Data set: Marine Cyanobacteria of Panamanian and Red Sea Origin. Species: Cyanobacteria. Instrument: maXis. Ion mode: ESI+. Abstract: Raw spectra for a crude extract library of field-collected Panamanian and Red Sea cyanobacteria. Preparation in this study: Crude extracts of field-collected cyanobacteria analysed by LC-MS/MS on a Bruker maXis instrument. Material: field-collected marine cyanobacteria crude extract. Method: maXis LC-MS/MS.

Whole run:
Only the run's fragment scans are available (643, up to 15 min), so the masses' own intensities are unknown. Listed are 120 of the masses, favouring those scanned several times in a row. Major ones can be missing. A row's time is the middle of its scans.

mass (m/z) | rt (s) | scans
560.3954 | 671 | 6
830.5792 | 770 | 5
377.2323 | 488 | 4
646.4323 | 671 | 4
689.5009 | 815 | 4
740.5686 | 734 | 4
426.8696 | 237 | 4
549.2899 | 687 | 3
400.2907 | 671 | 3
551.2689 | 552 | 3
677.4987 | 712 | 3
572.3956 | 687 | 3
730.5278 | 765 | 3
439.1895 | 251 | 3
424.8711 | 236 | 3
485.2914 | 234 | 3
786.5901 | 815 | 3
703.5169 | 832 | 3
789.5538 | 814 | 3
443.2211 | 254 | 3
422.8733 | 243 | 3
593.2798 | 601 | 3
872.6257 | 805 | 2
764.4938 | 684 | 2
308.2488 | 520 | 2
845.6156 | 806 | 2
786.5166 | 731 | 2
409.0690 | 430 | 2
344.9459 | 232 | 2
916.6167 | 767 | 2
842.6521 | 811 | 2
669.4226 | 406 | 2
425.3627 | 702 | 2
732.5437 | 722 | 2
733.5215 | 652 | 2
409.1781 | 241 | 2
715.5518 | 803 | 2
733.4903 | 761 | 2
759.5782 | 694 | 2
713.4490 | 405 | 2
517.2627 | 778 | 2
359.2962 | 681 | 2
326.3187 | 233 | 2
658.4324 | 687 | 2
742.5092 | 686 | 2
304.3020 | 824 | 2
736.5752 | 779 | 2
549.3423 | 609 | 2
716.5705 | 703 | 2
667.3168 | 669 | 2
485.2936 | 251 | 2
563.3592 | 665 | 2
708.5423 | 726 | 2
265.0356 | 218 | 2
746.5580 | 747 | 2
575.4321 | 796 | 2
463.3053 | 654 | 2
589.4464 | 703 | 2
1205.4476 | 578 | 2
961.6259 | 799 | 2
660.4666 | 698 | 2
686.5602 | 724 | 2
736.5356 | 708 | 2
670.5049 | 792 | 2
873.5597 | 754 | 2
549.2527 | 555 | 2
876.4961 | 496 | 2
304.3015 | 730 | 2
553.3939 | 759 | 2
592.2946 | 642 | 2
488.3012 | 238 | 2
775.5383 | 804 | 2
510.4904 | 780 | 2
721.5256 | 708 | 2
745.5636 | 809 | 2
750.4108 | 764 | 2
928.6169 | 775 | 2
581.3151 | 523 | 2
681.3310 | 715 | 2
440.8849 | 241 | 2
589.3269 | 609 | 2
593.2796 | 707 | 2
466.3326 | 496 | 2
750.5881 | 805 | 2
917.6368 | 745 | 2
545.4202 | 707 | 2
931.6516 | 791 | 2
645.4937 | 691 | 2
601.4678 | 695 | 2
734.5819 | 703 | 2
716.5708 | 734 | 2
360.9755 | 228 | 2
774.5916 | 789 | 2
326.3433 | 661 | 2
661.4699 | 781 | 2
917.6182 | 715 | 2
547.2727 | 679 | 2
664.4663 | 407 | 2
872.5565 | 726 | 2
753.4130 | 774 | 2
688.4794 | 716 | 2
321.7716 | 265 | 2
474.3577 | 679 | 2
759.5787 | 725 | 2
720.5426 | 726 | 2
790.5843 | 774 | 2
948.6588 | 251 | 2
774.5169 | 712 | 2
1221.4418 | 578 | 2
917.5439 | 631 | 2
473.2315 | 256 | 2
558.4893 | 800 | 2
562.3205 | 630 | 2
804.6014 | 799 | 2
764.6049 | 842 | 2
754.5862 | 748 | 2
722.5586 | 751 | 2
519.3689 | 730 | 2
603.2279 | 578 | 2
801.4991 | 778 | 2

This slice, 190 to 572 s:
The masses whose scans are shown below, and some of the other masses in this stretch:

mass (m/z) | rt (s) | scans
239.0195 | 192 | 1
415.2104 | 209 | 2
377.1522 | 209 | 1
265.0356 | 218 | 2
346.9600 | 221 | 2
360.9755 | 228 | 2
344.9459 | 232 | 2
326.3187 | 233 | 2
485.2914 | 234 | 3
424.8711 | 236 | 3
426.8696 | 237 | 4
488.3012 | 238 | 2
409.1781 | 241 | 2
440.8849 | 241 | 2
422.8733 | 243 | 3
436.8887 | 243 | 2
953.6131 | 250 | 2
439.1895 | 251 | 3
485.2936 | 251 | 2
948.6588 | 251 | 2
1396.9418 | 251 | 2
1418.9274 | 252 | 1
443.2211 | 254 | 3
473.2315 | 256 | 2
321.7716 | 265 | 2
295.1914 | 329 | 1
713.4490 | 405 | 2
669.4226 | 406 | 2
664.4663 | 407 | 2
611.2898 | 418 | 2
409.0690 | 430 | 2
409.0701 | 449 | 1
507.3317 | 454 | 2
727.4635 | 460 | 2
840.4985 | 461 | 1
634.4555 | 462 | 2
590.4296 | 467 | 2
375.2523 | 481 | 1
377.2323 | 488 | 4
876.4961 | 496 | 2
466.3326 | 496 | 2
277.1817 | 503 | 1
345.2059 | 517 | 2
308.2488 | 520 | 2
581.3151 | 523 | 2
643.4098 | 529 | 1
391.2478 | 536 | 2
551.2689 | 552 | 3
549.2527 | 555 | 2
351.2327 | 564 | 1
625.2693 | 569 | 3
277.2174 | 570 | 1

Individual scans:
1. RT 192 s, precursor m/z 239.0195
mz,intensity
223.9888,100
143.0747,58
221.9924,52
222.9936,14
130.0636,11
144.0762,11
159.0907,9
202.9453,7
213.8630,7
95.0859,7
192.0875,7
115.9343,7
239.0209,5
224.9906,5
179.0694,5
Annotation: Likely formula C10H11BrN2 ([M+H]+, ion C10H12BrN2+).

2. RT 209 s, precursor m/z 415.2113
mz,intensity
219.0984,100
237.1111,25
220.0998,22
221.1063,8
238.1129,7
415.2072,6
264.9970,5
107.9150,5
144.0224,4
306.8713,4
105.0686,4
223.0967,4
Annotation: Composition C22H32NaO6+; not identified further. Likely class: Pyrans.
Peak formulas, by exact mass: 219.0984: C11H16NaO3+; 415.2072: C22H32NaO6+ (precursor)

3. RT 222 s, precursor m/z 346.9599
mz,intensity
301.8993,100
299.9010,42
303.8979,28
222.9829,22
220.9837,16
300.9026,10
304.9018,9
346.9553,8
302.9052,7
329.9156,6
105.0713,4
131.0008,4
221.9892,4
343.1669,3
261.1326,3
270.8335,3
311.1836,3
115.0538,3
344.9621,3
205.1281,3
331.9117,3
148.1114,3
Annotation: Likely inorganic or metal-containing ion.

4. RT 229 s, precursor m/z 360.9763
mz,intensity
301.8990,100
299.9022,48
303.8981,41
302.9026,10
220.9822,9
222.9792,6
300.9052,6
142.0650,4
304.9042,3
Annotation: Likely inorganic or metal-containing ion.

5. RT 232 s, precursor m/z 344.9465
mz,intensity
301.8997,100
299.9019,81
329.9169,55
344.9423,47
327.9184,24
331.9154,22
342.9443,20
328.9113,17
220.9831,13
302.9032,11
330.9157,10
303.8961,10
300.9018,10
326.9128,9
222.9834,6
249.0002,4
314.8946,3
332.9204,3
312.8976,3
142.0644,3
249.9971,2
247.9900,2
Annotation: Likely inorganic or metal-containing ion.

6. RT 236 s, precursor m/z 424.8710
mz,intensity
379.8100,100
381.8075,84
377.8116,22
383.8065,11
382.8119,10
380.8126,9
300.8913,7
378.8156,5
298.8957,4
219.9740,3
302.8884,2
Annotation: Likely inorganic or metal-containing ion.

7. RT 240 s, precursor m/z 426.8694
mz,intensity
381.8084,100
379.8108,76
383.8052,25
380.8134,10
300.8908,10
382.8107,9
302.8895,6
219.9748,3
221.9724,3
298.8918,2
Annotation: Likely inorganic or metal-containing ion.

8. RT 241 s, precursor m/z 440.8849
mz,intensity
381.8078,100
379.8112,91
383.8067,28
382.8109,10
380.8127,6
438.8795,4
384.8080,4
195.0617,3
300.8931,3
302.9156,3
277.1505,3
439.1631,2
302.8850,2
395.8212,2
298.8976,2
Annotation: Likely inorganic or metal-containing ion.

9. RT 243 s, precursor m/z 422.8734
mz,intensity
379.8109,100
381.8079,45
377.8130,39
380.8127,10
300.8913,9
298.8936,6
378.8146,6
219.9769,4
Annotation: Tentative composition C12H14Br3N2+. Some main peaks are unassigned, so the spectrum may be mixed.

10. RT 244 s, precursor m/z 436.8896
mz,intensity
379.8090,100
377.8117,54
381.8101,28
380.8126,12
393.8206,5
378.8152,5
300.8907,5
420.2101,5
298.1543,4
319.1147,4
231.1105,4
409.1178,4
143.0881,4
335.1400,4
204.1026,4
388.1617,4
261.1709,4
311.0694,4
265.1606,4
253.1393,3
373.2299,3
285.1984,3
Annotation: Likely inorganic or metal-containing ion.

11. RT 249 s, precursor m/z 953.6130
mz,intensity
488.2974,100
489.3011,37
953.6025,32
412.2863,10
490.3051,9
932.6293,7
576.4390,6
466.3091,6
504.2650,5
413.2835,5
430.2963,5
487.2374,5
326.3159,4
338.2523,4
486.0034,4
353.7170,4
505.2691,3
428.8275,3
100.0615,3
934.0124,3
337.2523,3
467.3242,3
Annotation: Composition C52H86N2NaO12+; not identified further. Likely class: Steroids and steroid derivatives.
Peak formulas, by exact mass: 338.2523: C16H36NO6+; 953.6025: C52H86N2NaO12+ (precursor)

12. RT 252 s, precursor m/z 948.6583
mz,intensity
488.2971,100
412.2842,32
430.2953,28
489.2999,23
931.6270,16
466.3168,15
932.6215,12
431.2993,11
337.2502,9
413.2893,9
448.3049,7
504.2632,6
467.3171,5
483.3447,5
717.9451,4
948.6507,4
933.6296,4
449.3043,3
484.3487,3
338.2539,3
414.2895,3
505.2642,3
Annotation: [2M+NH4]+ of C26H43NO6; probably glycocholic acid, CC(CCC(=O)NCC(=O)O)C1CCC2C3C(O)CC4CC(O)CCC4(C)C3CC(O)C12C or a near isomer. Another ion of the same compound would help confirm this.
Peak formulas, by exact mass: 931.6270: C52H87N2O12+ (loss of NH3); 932.6215: C51H86N3O12+ (loss of CH4); 948.6507: C52H90N3O12+ (precursor)

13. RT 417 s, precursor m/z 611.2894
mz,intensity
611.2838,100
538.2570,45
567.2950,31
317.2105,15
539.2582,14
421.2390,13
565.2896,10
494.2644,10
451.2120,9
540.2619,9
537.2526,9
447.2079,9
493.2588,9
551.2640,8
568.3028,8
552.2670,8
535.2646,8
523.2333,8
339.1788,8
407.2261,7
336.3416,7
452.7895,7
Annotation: Likely formula C35H38N4O6 ([M+H]+, ion C35H39N4O6+). Likely class: Tetrapyrroles and derivatives.
Peak formulas, by exact mass: 523.2333: C31H31N4O4+ (loss of C4H8O2); 537.2526: C32H33N4O4+ (loss of C3H6O2); 538.2570: C34H36NO5+ (loss of CH3N3O); 551.2640: C33H35N4O4+ (loss of C2H4O2); 567.2950: C34H39N4O4+ (loss of CO2); 611.2838: C35H39N4O6+ (precursor)

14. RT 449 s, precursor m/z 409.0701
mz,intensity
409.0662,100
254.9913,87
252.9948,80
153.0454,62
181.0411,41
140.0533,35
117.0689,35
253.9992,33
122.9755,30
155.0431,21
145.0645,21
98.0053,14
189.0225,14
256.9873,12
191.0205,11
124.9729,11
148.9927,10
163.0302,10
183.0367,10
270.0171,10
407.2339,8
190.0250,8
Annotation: Tentative composition C17H24Cl3N2OS+.
Peak formulas, by exact mass: 98.0053: C4H4NS+; 117.0689: C9H9+; 140.0533: C7H10NS+; 145.0645: C10H9O+; 183.0367: C5H12ClN2OS+; 409.0662: C17H24Cl3N2OS+ (precursor)

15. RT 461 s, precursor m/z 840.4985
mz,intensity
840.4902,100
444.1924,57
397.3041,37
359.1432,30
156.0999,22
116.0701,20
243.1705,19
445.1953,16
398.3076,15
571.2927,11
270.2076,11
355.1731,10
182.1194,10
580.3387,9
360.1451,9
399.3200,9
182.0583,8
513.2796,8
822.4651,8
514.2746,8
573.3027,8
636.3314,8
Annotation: Tentatively Apratoxin A, CCC(C)C1C(=O)N2CCCC2C(=O)OC(C(C)(C)C)CC(C)CC(O)C(C)C2=NC(C=C(C)C(=O)NC(Cc3ccc(OC)cc3)C(=O)N(C)C(C)C(=O)N1C)CS2 or a related isomer (C45H69N5O8S, [M+H]+). Likely class: Peptidomimetics.
Peak formulas, by exact mass: 116.0701: C5H10NO2+; 182.1194: C10H16NO2+; 243.1705: C12H23N2O3+; 270.2076: C15H28NO3+; 571.2927: C30H43N4O5S+; 840.4902: C45H70N5O8S+ (precursor)

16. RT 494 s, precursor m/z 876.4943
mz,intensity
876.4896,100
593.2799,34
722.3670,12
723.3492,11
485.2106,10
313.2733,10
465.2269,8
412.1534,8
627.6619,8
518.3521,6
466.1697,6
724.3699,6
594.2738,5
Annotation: Tentative composition C46H71N5NaO8S+. Another ion of the same compound would help confirm this.
Peak formulas, by exact mass: 313.2733: C19H37O3+; 723.3492: C38H51N4O8S+; 876.4896: C46H71N5NaO8S+ (precursor)

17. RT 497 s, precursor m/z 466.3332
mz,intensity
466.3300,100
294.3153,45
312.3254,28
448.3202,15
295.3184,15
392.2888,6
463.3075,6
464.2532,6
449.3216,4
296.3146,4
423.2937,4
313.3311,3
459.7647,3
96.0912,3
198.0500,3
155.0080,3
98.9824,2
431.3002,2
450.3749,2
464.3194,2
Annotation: Likely formula C23H48NO6P ([M+H]+, ion C23H49NO6P+). Likely class: Glycerophospholipids.
Structure candidates for C23H48NO6P [M+H]+, most likely first: CCCCCCCCC=CCCCCCCCCNCCOP(=O)(O)OCC(O)CO (in silico), p=0.09; something else, p=0.91
Peak formulas, by exact mass: 98.9824: H4O4P+; 294.3153: C20H40N+; 312.3254: C20H42NO+; 392.2888: C20H43NO4P+ (loss of C3H6O2); 448.3202: C23H47NO5P+ (loss of H2O); 466.3300: C23H49NO6P+ (precursor)

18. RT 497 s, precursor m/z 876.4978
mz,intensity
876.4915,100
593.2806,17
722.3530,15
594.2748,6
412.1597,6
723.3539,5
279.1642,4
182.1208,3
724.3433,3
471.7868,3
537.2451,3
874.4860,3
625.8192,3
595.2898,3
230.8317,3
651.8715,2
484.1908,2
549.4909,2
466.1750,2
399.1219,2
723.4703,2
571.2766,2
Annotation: Likely formula C46H71N5O8S ([M+Na]+, ion C46H71N5NaO8S+). Another ion of the same compound would help confirm this.

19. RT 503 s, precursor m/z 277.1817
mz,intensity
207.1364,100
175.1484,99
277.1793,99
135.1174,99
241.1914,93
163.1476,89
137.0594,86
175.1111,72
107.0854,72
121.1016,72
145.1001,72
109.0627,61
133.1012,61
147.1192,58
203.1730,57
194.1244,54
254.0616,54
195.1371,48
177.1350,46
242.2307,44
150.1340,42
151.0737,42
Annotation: Tentative composition C17H25O3+.
Peak formulas, by exact mass: 107.0854: C8H11+; 121.1016: C9H13+; 133.1012: C10H13+; 135.1174: C10H15+; 137.0594: C8H9O2+; 145.1001: C11H13+; 151.0737: C9H11O2+; 163.1476: C12H19+; 175.1111: C12H15O+; 175.1484: C13H19+; 195.1371: C12H19O2+ (loss of C5H6O); 207.1364: C13H19O2+ (loss of C4H6O); 277.1793: C17H25O3+ (precursor)

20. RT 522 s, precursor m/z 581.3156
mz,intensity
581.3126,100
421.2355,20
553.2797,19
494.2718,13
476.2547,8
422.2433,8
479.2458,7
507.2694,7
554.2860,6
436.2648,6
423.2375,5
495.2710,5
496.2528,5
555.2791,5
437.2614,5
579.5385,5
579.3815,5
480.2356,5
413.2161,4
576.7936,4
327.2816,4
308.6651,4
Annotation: Likely formula C35H40N4O4 ([M+H]+, ion C35H41N4O4+). This scan alone may not settle the call.
Peak formulas, by exact mass: 437.2614: C30H33N2O+; 479.2458: C30H31N4O2+; 494.2718: C33H36NO3+ (loss of C2H5N3O); 495.2710: C31H35N4O2+ (loss of C4H6O2); 496.2528: C32H34NO4+ (loss of C3H7N3); 507.2694: C33H35N2O3+ (loss of C2H6N2O); 553.2797: C33H37N4O4+ (loss of C2H4); 581.3126: C35H41N4O4+ (precursor)

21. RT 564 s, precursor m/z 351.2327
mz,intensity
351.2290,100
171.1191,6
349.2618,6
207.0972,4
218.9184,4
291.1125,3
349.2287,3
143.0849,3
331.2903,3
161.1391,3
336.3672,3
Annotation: Tentative composition C22H32NaO2+. Another ion of the same compound would help confirm this.

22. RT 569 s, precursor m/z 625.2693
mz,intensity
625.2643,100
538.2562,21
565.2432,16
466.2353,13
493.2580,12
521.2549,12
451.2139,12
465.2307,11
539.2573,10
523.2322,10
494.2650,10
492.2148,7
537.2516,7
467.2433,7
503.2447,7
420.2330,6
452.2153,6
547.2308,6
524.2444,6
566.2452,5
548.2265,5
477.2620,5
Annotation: Tentative composition C32H42NaO11+. This scan alone may not settle the call.
Peak formulas, by exact mass: 539.2573: C29H40NaO8+ (loss of C3H2O3); 625.2643: C32H42NaO11+ (precursor)

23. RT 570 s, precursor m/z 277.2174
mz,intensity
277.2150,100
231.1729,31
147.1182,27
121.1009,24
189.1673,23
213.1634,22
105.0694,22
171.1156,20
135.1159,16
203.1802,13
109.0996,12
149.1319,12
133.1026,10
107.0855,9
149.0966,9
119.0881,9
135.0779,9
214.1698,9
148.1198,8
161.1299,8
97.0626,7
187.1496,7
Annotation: Tentative composition C18H29O2+.
Peak formulas, by exact mass: 105.0694: C8H9+; 107.0855: C8H11+; 109.0996: C8H13+; 121.1009: C9H13+; 133.1026: C10H13+; 135.1159: C10H15+; 147.1182: C11H15+; 149.0966: C10H13O+; 149.1319: C11H17+; 187.1496: C14H19+ (loss of C4H10O2); 203.1802: C15H23+ (loss of C3H6O2); 213.1634: C16H21+; 231.1729: C16H23O+ (loss of C2H6O); 277.2150: C18H29O2+ (precursor)

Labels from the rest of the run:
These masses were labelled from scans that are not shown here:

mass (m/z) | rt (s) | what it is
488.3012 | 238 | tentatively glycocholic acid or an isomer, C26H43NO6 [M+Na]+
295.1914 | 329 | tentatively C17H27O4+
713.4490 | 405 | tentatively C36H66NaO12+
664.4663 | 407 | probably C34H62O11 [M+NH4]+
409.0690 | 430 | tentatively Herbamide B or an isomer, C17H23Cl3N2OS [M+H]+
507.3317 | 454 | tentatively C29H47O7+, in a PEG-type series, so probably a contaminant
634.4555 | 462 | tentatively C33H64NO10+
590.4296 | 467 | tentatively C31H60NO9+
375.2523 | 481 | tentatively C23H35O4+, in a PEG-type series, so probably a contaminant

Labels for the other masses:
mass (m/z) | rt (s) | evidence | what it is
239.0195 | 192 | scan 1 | probably C10H11BrN2 [M+H]+
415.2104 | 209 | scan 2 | C22H32NaO6+
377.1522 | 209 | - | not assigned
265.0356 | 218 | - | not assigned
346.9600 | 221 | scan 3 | probably an inorganic or metal-containing ion
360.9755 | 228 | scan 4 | probably an inorganic or metal-containing ion
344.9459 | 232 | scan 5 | probably an inorganic or metal-containing ion
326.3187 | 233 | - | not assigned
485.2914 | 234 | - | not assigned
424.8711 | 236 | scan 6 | probably an inorganic or metal-containing ion
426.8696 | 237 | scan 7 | probably an inorganic or metal-containing ion
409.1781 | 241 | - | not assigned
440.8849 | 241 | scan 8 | probably an inorganic or metal-containing ion
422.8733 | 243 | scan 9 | tentatively C12H14Br3N2+ (the spectrum may be mixed)
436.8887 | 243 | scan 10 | probably an inorganic or metal-containing ion
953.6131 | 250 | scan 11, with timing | probably [2M+Na]+ of the molecule that gives 948.6588 (likely glycocholic acid or an isomer)
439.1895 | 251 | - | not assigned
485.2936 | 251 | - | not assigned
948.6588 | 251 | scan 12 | likely glycocholic acid or an isomer, C26H43NO6 [2M+NH4]+
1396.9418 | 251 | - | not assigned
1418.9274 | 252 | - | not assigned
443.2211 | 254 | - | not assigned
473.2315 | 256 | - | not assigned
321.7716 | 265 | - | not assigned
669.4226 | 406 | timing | probably [M+Na]+ of the molecule that gives 664.4663 (C34H62O11)
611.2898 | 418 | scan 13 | probably C35H38N4O6 [M+H]+
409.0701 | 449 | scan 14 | tentatively C17H24Cl3N2OS+
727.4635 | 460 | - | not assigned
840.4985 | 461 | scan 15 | tentatively Apratoxin A or an isomer, C45H69N5O8S [M+H]+
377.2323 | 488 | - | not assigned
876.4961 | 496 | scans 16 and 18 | probably C46H71N5O8S [M+Na]+
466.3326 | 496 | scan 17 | probably C23H48NO6P [M+H]+
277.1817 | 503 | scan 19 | tentatively C17H25O3+
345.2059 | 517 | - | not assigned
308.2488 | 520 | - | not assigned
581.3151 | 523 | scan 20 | probably C35H40N4O4 [M+H]+
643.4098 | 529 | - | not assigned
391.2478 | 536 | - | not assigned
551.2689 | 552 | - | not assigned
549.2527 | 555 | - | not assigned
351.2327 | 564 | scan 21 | tentatively C22H32NaO2+
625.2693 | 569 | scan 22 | tentatively C32H42NaO11+
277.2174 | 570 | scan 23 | tentatively C18H29O2+

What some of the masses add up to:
- At 251 s, 2 masses probably come from one molecule, likely glycocholic acid or an isomer (C26H43NO6): 948.6588 [2M+NH4]+ and 953.6131 [2M+Na]+.
- At 407 s, 2 masses probably come from one molecule, C34H62O11: 664.4663 [M+NH4]+ and 669.4226 [M+Na]+.